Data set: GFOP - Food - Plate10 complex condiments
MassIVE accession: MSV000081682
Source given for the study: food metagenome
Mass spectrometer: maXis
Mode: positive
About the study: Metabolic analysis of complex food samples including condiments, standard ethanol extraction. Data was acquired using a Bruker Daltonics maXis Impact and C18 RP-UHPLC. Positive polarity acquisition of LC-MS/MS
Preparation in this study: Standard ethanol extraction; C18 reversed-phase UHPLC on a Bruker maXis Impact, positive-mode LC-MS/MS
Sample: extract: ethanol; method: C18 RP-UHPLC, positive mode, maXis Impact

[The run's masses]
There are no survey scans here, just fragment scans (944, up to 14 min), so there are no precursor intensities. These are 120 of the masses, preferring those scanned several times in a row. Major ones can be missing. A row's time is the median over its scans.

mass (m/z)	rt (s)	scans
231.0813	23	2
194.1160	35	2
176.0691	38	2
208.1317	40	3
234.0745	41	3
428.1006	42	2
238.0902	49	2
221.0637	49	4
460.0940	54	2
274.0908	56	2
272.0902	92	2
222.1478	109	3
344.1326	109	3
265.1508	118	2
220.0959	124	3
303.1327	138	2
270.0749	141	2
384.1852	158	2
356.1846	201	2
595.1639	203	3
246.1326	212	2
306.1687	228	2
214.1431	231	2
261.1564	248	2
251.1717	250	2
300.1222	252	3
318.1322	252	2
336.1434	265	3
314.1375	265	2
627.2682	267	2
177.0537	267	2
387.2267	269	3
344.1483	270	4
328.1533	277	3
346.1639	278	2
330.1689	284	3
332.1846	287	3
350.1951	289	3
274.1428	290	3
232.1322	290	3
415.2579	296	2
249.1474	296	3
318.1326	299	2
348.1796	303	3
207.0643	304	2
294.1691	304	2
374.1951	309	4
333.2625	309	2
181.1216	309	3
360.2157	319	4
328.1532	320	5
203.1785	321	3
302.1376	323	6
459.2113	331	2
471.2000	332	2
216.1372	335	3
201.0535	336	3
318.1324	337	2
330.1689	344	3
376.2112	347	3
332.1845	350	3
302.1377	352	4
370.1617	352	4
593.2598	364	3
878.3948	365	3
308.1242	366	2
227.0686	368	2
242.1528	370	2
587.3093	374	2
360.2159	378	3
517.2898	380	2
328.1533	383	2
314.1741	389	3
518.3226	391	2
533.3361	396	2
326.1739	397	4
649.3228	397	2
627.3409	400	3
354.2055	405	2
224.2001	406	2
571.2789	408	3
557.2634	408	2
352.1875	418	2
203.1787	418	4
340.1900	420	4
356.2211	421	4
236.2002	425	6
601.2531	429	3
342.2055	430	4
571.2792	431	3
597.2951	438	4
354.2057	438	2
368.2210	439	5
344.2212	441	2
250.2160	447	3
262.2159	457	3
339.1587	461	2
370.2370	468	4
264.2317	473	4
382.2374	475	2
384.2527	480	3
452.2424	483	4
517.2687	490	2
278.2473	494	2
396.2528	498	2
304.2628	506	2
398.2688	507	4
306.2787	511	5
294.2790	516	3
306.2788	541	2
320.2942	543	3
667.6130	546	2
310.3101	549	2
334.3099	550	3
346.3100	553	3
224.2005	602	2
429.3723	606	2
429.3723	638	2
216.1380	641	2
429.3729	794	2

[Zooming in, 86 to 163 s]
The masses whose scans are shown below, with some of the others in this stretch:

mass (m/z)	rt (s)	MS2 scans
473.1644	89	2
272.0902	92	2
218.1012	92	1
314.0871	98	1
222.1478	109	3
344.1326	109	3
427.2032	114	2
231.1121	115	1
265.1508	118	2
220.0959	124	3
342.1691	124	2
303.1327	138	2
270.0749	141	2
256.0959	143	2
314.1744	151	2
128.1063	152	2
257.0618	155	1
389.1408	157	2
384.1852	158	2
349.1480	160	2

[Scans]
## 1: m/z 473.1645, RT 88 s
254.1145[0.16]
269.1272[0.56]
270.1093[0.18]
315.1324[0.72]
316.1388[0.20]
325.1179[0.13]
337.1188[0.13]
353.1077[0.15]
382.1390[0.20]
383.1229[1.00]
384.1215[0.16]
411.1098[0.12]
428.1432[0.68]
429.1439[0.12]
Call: C22H25N4O8+; most likely C22H24N4O8 as [M+H]+. No structure assigned. Class: Carboxylic acids and derivatives.
Candidates for C22H24N4O8 [M+H]+, with the chance of each:
  NC(=O)C(O)C1NC(=O)C(N)Cc2ccc(O)c(c2)Oc2cccc(c2)CC(C(=O)O)NC1=O 30%
  NC(=O)C(O)C1N=C(O)C(N)Cc2ccc(O)c(c2)Oc2ccc(cc2)CC(C(=O)O)N=C1O 12%
  other 58%
Peaks:
  428.1432: C21H22N3O7+ (loss of CH3NO)
  384.1215: C22H16N4O3+•
  383.1229: C20H19N2O6+ (loss of C2H6N2O2)
  382.1390: C20H20N3O5+ (loss of C2H5NO3)
  353.1077: C14H17N4O7+
  325.1179: C18H17N2O4+
  315.1324: C17H19N2O4+
  269.1272: C16H17N2O2+

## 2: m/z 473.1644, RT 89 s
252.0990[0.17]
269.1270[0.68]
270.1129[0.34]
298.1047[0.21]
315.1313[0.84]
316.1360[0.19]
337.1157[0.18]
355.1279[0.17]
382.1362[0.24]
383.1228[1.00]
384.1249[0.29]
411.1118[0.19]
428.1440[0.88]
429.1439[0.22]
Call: C22H25N4O8+; most likely C22H24N4O8 as [M+H]+. No structure assigned. Class: Carboxylic acids and derivatives.
Candidates for C22H24N4O8 [M+H]+, with the chance of each:
  NC(=O)C(O)C1NC(=O)C(N)Cc2ccc(O)c(c2)Oc2cccc(c2)CC(C(=O)O)NC1=O 30%
  NC(=O)C(O)C1N=C(O)C(N)Cc2ccc(O)c(c2)Oc2ccc(cc2)CC(C(=O)O)N=C1O 12%
  other 58%
Peaks:
  428.1440: C21H22N3O7+ (loss of CH3NO)
  383.1228: C20H19N2O6+ (loss of C2H6N2O2)
  382.1362: C20H20N3O5+ (loss of C2H5NO3)
  355.1279: C19H19N2O5+
  337.1157: C19H17N2O4+
  315.1313: C17H19N2O4+
  270.1129: C19H14N2+•
  269.1270: C16H17N2O2+

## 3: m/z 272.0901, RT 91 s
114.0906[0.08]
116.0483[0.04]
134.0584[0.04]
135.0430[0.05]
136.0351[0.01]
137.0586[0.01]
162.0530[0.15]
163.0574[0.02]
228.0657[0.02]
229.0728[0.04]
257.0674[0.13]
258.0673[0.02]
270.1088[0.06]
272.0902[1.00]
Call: C15H14NO4+; most likely C15H13NO4 as [M+H]+. No structure assigned.

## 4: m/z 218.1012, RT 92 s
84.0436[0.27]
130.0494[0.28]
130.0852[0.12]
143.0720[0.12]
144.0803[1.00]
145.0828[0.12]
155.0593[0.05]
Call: C9H16NO5+; most likely C9H15NO5 as [M+H]+. No structure assigned. Much of the strong signal is not assigned to this ion.

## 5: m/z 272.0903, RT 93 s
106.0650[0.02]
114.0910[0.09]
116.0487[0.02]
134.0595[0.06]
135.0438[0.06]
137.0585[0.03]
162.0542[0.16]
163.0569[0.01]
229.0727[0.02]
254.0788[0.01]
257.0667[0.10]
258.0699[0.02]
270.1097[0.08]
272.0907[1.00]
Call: C15H14NO4+; most likely C15H13NO4 as [M+H]+. No structure assigned.
Peaks:
  272.0907: C15H14NO4+ precursor
  257.0667: C14H11NO4+•
  254.0788: C15H12NO3+ (loss of H2O)
  229.0727: C13H11NO3+•
  162.0542: C9H8NO2+
  137.0585: C8H9O2+
  134.0595: C8H8NO+
  116.0487: C8H6N+
  106.0650: C7H8N+

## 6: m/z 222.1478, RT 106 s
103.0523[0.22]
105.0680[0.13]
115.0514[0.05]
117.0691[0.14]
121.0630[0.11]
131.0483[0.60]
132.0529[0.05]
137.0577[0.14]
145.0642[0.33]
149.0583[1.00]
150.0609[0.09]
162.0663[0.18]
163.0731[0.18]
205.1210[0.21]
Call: Neutral losses: NH3 to 205.1210, C3H9N to 163.0731. Ranked ion formulas (unconfirmed): C13H20NO2+, score 0.67. The first would be C13H19NO2 as [M+H]+. Assuming C13H20NO2+: fragment formulas: 205.1210 C13H17O2+, 149.0583 C9H9O2+, 145.0642 C10H9O+, 117.0691 C9H9+.

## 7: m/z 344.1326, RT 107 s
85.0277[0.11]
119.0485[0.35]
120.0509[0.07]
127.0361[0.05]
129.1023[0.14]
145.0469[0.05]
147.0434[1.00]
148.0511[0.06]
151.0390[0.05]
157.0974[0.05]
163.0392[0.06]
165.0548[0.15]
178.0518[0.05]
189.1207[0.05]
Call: Tentatively Coumaroyl Hexoside, O=C(C=Cc1ccc(O)cc1)OC1OC(CO)C(O)C(O)C1O or a related isomer (C15H18O8, [M+NH4]+). Class: Cinnamic acids and derivatives.
Peaks:
  165.0548: C9H9O3+
  163.0392: C9H7O3+
  151.0390: C8H7O3+
  147.0434: C9H7O2+
  119.0485: C8H7O+
  85.0277: C4H5O2+

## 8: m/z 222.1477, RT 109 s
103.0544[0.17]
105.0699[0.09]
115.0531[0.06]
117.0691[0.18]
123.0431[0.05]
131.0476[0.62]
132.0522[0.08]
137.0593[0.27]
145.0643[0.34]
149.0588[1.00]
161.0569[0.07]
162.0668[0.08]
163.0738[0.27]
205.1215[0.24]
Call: The ion is C13H20NO2+. Class: Tetrahydroisoquinolines.
Peaks:
  205.1215: C13H17O2+ (loss of NH3)
  163.0738: C10H11O2+ (loss of C3H9N)
  149.0588: C9H9O2+ (loss of C4H11N)
  145.0643: C10H9O+
  137.0593: C8H9O2+ (loss of C5H11N)
  123.0431: C7H7O2+ (loss of C6H13N)
  117.0691: C9H9+
  115.0531: C9H7+
  105.0699: C8H9+
  103.0544: C8H7+

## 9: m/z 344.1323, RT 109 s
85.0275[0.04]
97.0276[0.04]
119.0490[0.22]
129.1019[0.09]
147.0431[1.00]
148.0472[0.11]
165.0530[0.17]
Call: Tentatively Coumaroyl Hexoside, O=C(C=Cc1ccc(O)cc1)OC1OC(CO)C(O)C(O)C1O or a related isomer (C15H18O8, [M+NH4]+). Class: Cinnamic acids and derivatives.
Peaks:
  165.0530: C9H9O3+
  147.0431: C9H7O2+
  119.0490: C8H7O+
  97.0276: C5H5O2+
  85.0275: C4H5O2+

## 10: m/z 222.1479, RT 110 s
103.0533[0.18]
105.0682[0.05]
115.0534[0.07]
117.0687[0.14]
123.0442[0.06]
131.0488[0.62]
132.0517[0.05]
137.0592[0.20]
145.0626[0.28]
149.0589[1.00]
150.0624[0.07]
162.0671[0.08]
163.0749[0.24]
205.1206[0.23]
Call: The ion is C13H20NO2+. Class: Tetrahydroisoquinolines.
Peaks:
  205.1206: C13H17O2+ (loss of NH3)
  163.0749: C10H11O2+ (loss of C3H9N)
  149.0589: C9H9O2+ (loss of C4H11N)
  137.0592: C8H9O2+ (loss of C5H11N)
  123.0442: C7H7O2+ (loss of C6H13N)
  117.0687: C9H9+
  115.0534: C9H7+
  103.0533: C8H7+

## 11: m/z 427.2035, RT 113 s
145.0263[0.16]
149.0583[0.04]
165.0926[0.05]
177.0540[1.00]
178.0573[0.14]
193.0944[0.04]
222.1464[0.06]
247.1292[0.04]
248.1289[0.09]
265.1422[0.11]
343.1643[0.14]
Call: C20H31N2O8+; most likely C20H30N2O8 as [M+H]+. No structure assigned. Class: Cinnamic acids and derivatives.
Candidates for C20H30N2O8 [M+H]+, with the chance of each:
  COc1cc(C=CC(=O)NCCCCNCC(=O)C(O)C(O)C(O)CO)ccc1O (in silico) 21%
  other 79%
Peaks:
  343.1643: C19H23N2O4+
  265.1422: C15H21O4+
  177.0540: C10H9O3+
  149.0583: C9H9O2+

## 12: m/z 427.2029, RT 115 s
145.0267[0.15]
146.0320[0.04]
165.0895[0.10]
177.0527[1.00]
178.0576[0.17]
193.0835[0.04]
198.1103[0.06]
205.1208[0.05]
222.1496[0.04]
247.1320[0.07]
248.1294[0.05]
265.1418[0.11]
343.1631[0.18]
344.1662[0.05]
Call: C20H31N2O8+; most likely C20H30N2O8 as [M+H]+. No structure assigned. Much of the strong signal is not assigned to this ion.

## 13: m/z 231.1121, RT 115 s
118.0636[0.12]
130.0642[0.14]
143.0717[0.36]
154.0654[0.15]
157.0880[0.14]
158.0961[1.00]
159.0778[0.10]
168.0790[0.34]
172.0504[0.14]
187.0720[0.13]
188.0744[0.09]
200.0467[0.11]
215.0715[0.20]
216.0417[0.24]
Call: [M+H]+ of C13H14N2O2; best candidate, uncertain: Tetrahydroharman-3-carboxylic acid, CC1NC(C(=O)O)Cc2c1[nH]c1ccccc21. This spectrum alone may not be enough to confirm it.
Candidates for C13H14N2O2 [M+H]+, with the chance of each:
  Tetrahydroharman-3-carboxylic acid, CC1NC(C(=O)O)Cc2c1[nH]c1ccccc21 60%
  other 40%
Peaks:
  172.0504: C11H8O2+•
  158.0961: C11H12N+ (loss of C2H3NO2)
  157.0880: C11H11N+•
  143.0717: C10H9N+•
  130.0642: C9H8N+

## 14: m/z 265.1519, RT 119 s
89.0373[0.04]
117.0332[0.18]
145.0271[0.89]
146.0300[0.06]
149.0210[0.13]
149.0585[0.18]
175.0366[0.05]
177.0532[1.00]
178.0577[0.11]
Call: Best structure, with high confidence: Feruloylputrescine, COc1cc(C=CC(=O)NCCCCN)ccc1O (C14H20N2O3, [M+H]+). Class: Cinnamic acids and derivatives.
Candidates for C14H20N2O3 [M+H]+, with the chance of each:
  Feruloylputrescine, COc1cc(C=CC(=O)NCCCCN)ccc1O 95%
  other 5%
Peaks:
  177.0532: C10H9O3+ feruloyl acylium
  149.0585: C9H9O2+
  145.0271: C9H5O2+
  117.0332: C8H5O+
  89.0373: C7H5+

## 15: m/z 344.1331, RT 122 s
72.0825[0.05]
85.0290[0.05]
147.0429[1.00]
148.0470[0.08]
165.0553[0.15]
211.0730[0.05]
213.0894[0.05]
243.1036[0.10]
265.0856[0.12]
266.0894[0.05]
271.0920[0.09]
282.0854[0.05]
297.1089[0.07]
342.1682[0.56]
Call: The ion is C15H22NO8+.
Candidates for C15H18O8 [M+NH4]+, with the chance of each:
  Coumaroyl Hexoside, O=C(C=Cc1ccc(O)cc1)OC1OC(CO)C(O)C(O)C1O 14%
  other 86%
Peaks:
  213.0894: C14H13O2+
  147.0429: C9H7O2+
  85.0290: C4H5O2+

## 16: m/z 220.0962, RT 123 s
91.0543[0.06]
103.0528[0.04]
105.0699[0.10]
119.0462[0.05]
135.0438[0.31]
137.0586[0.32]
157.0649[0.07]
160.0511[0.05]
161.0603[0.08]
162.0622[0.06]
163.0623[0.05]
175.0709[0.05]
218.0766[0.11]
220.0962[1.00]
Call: The ion is C12H14NO3+.
Peaks:
  220.0962: C12H14NO3+ precursor
  163.0623: C9H9NO2+•
  160.0511: C10H8O2+•
  157.0649: C11H9O+ (loss of CH5NO2)
  137.0586: C8H9O2+ (loss of C4H5NO)
  105.0699: C8H9+
  103.0528: C8H7+
  91.0543: C7H7+

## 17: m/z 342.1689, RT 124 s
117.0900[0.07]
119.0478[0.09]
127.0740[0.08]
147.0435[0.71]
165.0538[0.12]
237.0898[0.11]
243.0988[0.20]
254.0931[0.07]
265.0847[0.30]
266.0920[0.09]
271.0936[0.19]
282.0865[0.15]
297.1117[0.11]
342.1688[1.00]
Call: The ion is C20H24NO4+.
Candidates, with the chance of each:
  COC1=CC23CC[N+](C)(C)C(Cc4ccc(OC)c(O)c42)C3=CC1=O as [M]+ 38%
  Magnoflorine, COc1cc2c3c(c1[O-])-c1c(ccc(OC)c1O)CC3[N+](C)(C)CC2 as [M]+ 4%
  other 58%
Peaks:
  342.1688: C20H24NO4+ precursor
  297.1117: C18H17O4+ (loss of C2H7N)
  282.0865: C17H14O4+•
  266.0920: C17H14O3+•
  265.0847: C17H13O3+
  254.0931: C16H14O3+•
  237.0898: C16H13O2+
  165.0538: C9H9O3+
  147.0435: C9H7O2+
  127.0740: C7H11O2+
  119.0478: C8H7O+
  117.0900: C6H13O2+

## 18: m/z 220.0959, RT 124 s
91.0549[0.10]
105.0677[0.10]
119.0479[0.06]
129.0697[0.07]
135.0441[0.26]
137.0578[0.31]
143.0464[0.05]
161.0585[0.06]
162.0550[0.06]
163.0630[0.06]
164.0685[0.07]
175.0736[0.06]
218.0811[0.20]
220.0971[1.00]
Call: The ion is C12H14NO3+.

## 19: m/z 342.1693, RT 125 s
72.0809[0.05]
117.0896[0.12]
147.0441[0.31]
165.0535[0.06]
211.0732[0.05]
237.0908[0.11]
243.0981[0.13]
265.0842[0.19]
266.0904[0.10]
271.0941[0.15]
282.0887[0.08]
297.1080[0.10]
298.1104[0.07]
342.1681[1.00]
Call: The ion is C20H24NO4+.
Candidates, with the chance of each:
  COC1=CC23CC[N+](C)(C)C(Cc4ccc(OC)c(O)c42)C3=CC1=O as [M]+ 38%
  Magnoflorine, COc1cc2c3c(c1[O-])-c1c(ccc(OC)c1O)CC3[N+](C)(C)CC2 as [M]+ 4%
  other 58%
Peaks:
  342.1681: C20H24NO4+ precursor
  282.0887: C17H14O4+•
  271.0941: C16H15O4+ (loss of C4H9N)
  265.0842: C17H13O3+
  237.0908: C16H13O2+
  165.0535: C9H9O3+
  147.0441: C9H7O2+
  117.0896: C6H13O2+
  72.0809: C4H10N+

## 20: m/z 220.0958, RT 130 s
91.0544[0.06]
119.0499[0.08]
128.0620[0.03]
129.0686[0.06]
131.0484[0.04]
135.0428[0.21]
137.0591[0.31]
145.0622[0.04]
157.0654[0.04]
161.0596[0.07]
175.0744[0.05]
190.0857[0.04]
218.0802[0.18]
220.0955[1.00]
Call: The ion is C12H14NO3+.
Peaks:
  220.0955: C12H14NO3+ precursor
  190.0857: C11H12NO2+ (loss of CH2O)
  175.0744: C11H11O2+ (loss of CH3NO)
  161.0596: C10H9O2+ (loss of C2H5NO)
  137.0591: C8H9O2+ (loss of C4H5NO)
  131.0484: C9H7O+ (loss of C3H7NO2)
  129.0686: C10H9+ (loss of C2H5NO3)
  128.0620: C10H8+•
  91.0544: C7H7+

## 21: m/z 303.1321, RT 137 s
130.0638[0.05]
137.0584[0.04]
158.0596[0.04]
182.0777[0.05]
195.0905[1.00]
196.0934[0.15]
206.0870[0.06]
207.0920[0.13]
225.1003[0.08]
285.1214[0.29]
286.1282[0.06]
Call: [M+H]+ of C16H18N2O4; best candidate, uncertain: Aspergillspin B, OCC(O)C(O)CC(O)c1nccc2c1[nH]c1ccccc12. Class: Harmala alkaloids.
Candidates for C16H18N2O4 [M+H]+, with the chance of each:
  Aspergillspin B, OCC(O)C(O)CC(O)c1nccc2c1[nH]c1ccccc12 62%
  other 38%
Peaks:
  285.1214: C16H17N2O3+ (loss of H2O)
  225.1003: C14H13N2O+ (loss of C2H6O3)
  195.0905: C13H11N2+
  158.0596: C10H8NO+
  137.0584: C8H9O2+
  130.0638: C9H8N+

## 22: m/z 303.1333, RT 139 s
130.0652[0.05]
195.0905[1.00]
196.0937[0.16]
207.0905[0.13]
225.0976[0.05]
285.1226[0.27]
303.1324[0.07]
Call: [M+H]+ of C16H18N2O4; best candidate, uncertain: Aspergillspin B, OCC(O)C(O)CC(O)c1nccc2c1[nH]c1ccccc12. Class: Harmala alkaloids.
Candidates for C16H18N2O4 [M+H]+, with the chance of each:
  Aspergillspin B, OCC(O)C(O)CC(O)c1nccc2c1[nH]c1ccccc12 63%
  other 37%
Peaks:
  303.1324: C16H19N2O4+ precursor
  285.1226: C16H17N2O3+ (loss of H2O)
  207.0905: C14H11N2+
  195.0905: C13H11N2+
  130.0652: C9H8N+

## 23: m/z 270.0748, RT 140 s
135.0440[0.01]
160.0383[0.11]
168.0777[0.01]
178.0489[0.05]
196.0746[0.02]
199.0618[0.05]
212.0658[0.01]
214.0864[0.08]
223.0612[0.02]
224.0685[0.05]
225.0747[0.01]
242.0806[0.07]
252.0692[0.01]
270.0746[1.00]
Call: Tentative composition C15H12NO4+.
Peaks:
  270.0746: C15H12NO4+ precursor
  242.0806: C14H12NO3+ (loss of CO)
  224.0685: C14H10NO2+ (loss of CH2O2)
  223.0612: C14H9NO2+•
  214.0864: C13H12NO2+ (loss of C2O2)
  199.0618: C12H9NO2+•
  196.0746: C13H10NO+ (loss of C2H2O3)
  178.0489: C9H8NO3+ (loss of C6H4O)
  160.0383: C9H6NO2+

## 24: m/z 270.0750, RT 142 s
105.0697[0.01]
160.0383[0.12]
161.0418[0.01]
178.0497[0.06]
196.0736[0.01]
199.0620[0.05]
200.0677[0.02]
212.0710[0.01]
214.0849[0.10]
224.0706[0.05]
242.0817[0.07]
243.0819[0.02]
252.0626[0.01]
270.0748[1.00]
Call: Neutral losses: C2H2O3 to 196.0736. Low-mass fragments fit 105.0697 C8H9+.

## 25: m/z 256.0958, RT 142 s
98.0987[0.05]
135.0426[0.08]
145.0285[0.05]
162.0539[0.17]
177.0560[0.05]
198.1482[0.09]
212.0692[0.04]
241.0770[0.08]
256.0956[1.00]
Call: Tentative composition C15H14NO3+.
Candidates for C15H13NO3 [M+H]+, with the chance of each:
  1-hydroxy-3-methoxy-10-methylacridin-9-one, COc1cc(O)c2c(=O)c3ccccc3n(C)c2c1 17%
  other 83%
Peaks:
  256.0956: C15H14NO3+ precursor
  212.0692: C13H10NO2+ (loss of C2H4O)
  177.0560: C13H7N+•
  162.0539: C9H8NO2+ (loss of C6H6O)
  145.0285: C9H5O2+

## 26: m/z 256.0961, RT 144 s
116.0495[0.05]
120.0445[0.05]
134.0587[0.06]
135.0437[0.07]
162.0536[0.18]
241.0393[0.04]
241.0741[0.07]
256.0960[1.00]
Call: C15H14NO3+; most likely C15H13NO3 as [M+H]+. No structure assigned.
Candidates for C15H13NO3 [M+H]+, with the chance of each:
  Oc1ccc(C2=NCCc3cc(O)c(O)cc32)cc1 (in silico) 18%
  3-(4-hydroxyphenyl)-2-methyl-2H-1,4-benzoxazin-7-ol, CC1Oc2cc(O)ccc2N=C1c1ccc(O)cc1 4%
  other 78%
Peaks:
  256.0960: C15H14NO3+ precursor
  162.0536: C9H8NO2+ (loss of C6H6O)
  134.0587: C8H8NO+
  120.0445: C7H6NO+
  116.0495: C8H6N+

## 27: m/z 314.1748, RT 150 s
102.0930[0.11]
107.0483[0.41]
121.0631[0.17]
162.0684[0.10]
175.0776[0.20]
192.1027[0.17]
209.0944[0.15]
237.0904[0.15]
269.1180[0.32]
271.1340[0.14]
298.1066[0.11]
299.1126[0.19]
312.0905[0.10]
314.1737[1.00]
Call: Tentative composition C19H24NO3+. This spectrum alone may not be enough to confirm it.

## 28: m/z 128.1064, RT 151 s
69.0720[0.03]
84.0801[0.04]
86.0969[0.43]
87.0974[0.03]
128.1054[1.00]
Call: Tentative composition C7H14NO+. This spectrum alone may not be enough to confirm it.
Candidates for C7H13NO [M+H]+, with the chance of each:
  N-pent-4-enylacetamide, C=CCCCNC(C)=O 22%
  other 78%
Peaks:
  128.1054: C7H14NO+ precursor
  86.0969: C5H12N+ (loss of C2H2O)
  84.0801: C5H10N+ (loss of C2H4O)

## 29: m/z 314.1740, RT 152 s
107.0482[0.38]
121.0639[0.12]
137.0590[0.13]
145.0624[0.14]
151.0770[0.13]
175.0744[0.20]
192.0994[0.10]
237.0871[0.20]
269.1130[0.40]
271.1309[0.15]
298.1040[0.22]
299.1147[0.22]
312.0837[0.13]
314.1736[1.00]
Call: Tentative composition C19H24NO3+. This spectrum alone may not be enough to confirm it.

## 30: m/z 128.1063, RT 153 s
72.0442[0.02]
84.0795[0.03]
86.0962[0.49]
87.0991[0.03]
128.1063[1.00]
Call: C7H14NO+; most likely C7H13NO as [M+H]+. No structure assigned.
Candidates for C7H13NO [M+H]+, with the chance of each:
  1-acetylpiperidine, CC(=O)N1CCCCC1 11%
  other 89%
Peaks:
  128.1063: C7H14NO+ precursor
  86.0962: C5H12N+ (loss of C2H2O)
  84.0795: C5H10N+ (loss of C2H4O)
  72.0442: C3H6NO+ (loss of C4H8)

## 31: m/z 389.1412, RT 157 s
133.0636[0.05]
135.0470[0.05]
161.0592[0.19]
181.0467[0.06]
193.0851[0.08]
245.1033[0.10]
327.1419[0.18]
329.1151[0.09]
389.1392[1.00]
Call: The ion is C15H26NaO10+. Another ion of the same compound would help confirm this.

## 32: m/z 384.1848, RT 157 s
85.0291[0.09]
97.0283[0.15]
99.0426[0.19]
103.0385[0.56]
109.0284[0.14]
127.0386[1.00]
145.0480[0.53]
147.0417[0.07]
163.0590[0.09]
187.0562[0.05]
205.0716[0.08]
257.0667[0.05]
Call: C15H30NO10+; most likely C15H26O10 as [M+NH4]+. No structure assigned. Class: Saccharolipids.
Candidates for C15H26O10 [M+NH4]+, with the chance of each:
  CC(C)OC1OC(COC(=O)CC(C)(O)CC(=O)O)C(O)C(O)C1O 22%
  CC(C)OC1OC(CO)C(OC(=O)CC(C)(O)CC(=O)O)C(O)C1O 13%
  other 65%
Peaks:
  163.0590: C6H11O5+
  145.0480: C6H9O4+
  127.0386: C6H7O3+
  109.0284: C6H5O2+
  103.0385: C4H7O3+
  99.0426: C5H7O2+
  97.0283: C5H5O2+

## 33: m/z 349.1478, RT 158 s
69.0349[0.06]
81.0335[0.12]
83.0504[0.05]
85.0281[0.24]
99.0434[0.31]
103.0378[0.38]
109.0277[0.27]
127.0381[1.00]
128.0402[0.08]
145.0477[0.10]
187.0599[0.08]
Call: Comes out with scan 32, and together they fit one molecule, C15H26O10, as [M+NH4]+ there and [M+H-H2O]+ here. So this ion is probably C15H25O9+.
Peaks:
  187.0599: C8H11O5+
  127.0381: C6H7O3+
  109.0277: C6H5O2+
  103.0378: C4H7O3+
  99.0434: C5H7O2+
  85.0281: C4H5O2+
  81.0335: C5H5O+

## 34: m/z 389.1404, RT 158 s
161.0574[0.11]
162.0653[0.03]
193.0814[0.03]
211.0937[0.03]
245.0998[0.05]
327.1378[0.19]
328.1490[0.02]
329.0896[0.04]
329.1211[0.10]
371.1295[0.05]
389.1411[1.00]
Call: Comes out with scan 32, and the two masses fit one molecule, C15H26O10, as [M+NH4]+ there and [M+Na]+ here. That would make the ion C15H26NaO10+.
Candidates for C15H26O10 [M+Na]+, with the chance of each:
  CC(C)OC1OC(COC(=O)CC(C)(O)CC(=O)O)C(O)C(O)C1O 38%
  CC(C)OC1OC(CO)C(OC(=O)CC(C)(O)CC(=O)O)C(O)C1O 10%
  other 52%
Peaks:
  389.1411: C15H26NaO10+ precursor
  371.1295: C15H24NaO9+ (loss of H2O)
  329.1211: C15H21O8+
  245.0998: C11H17O6+
  211.0937: C9H16NaO4+
  161.0574: C8H10NaO2+

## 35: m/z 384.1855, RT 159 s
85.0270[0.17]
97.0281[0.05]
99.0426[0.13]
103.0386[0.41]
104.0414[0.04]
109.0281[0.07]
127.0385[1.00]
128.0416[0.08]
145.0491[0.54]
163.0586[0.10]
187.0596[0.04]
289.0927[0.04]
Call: C15H30NO10+; most likely C15H26O10 as [M+NH4]+. No structure assigned. Class: Saccharolipids.
Candidates for C15H26O10 [M+NH4]+, with the chance of each:
  CC(C)OC1OC(COC(=O)CC(C)(O)CC(=O)O)C(O)C(O)C1O 22%
  CC(C)OC1OC(CO)C(OC(=O)CC(C)(O)CC(=O)O)C(O)C1O 13%
  other 65%
Peaks:
  187.0596: C8H11O5+
  163.0586: C6H11O5+
  145.0491: C6H9O4+
  127.0385: C6H7O3+
  109.0281: C6H5O2+
  103.0386: C4H7O3+
  97.0281: C5H5O2+

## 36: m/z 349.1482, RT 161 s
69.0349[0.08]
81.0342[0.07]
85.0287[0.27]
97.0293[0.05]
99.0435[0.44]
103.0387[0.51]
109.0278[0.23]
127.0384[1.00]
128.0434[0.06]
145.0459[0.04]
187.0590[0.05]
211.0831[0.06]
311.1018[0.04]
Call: Elutes with scan 32, and together they fit one molecule, C15H26O10, as [M+NH4]+ there and [M+H-H2O]+ here. So this ion is probably C15H25O9+.
Peaks:
  187.0590: C8H11O5+
  127.0384: C6H7O3+
  109.0278: C6H5O2+
  103.0387: C4H7O3+
  99.0435: C5H7O2+
  85.0287: C4H5O2+

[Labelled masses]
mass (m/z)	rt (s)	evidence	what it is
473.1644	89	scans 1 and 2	probably C22H24N4O8 [M+H]+
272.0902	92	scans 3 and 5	probably C15H13NO4 [M+H]+
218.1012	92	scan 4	probably C9H15NO5 [M+H]+ (the spectrum may be mixed)
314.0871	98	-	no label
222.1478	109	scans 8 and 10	C13H20NO2+
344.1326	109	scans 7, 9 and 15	tentatively Coumaroyl Hexoside or an isomer, C15H18O8 [M+NH4]+
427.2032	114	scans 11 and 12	probably C20H30N2O8 [M+H]+
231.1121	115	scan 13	tentatively Tetrahydroharman-3-carboxylic acid, C13H14N2O2 [M+H]+
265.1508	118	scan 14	Feruloylputrescine, C14H20N2O3 [M+H]+
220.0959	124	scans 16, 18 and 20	C12H14NO3+
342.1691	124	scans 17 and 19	C20H24NO4+
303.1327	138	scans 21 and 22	tentatively Aspergillspin B, C16H18N2O4 [M+H]+
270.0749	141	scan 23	tentatively C15H12NO4+
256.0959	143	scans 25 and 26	probably C15H13NO3 [M+H]+
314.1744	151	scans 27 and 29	tentatively C19H24NO3+
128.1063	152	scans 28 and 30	probably C7H13NO [M+H]+
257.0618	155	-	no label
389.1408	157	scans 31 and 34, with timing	probably [M+Na]+ of the molecule that gives 384.1852 (C15H26O10)
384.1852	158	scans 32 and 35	probably C15H26O10 [M+NH4]+
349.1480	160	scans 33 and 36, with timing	probably [M+H-H2O]+ of the molecule that gives 384.1852 (C15H26O10)

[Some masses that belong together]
- At 158 s, 3 masses probably come from one molecule, C15H26O10: 384.1852 [M+NH4]+, 389.1408 [M+Na]+ and 349.1480 [M+H-H2O]+.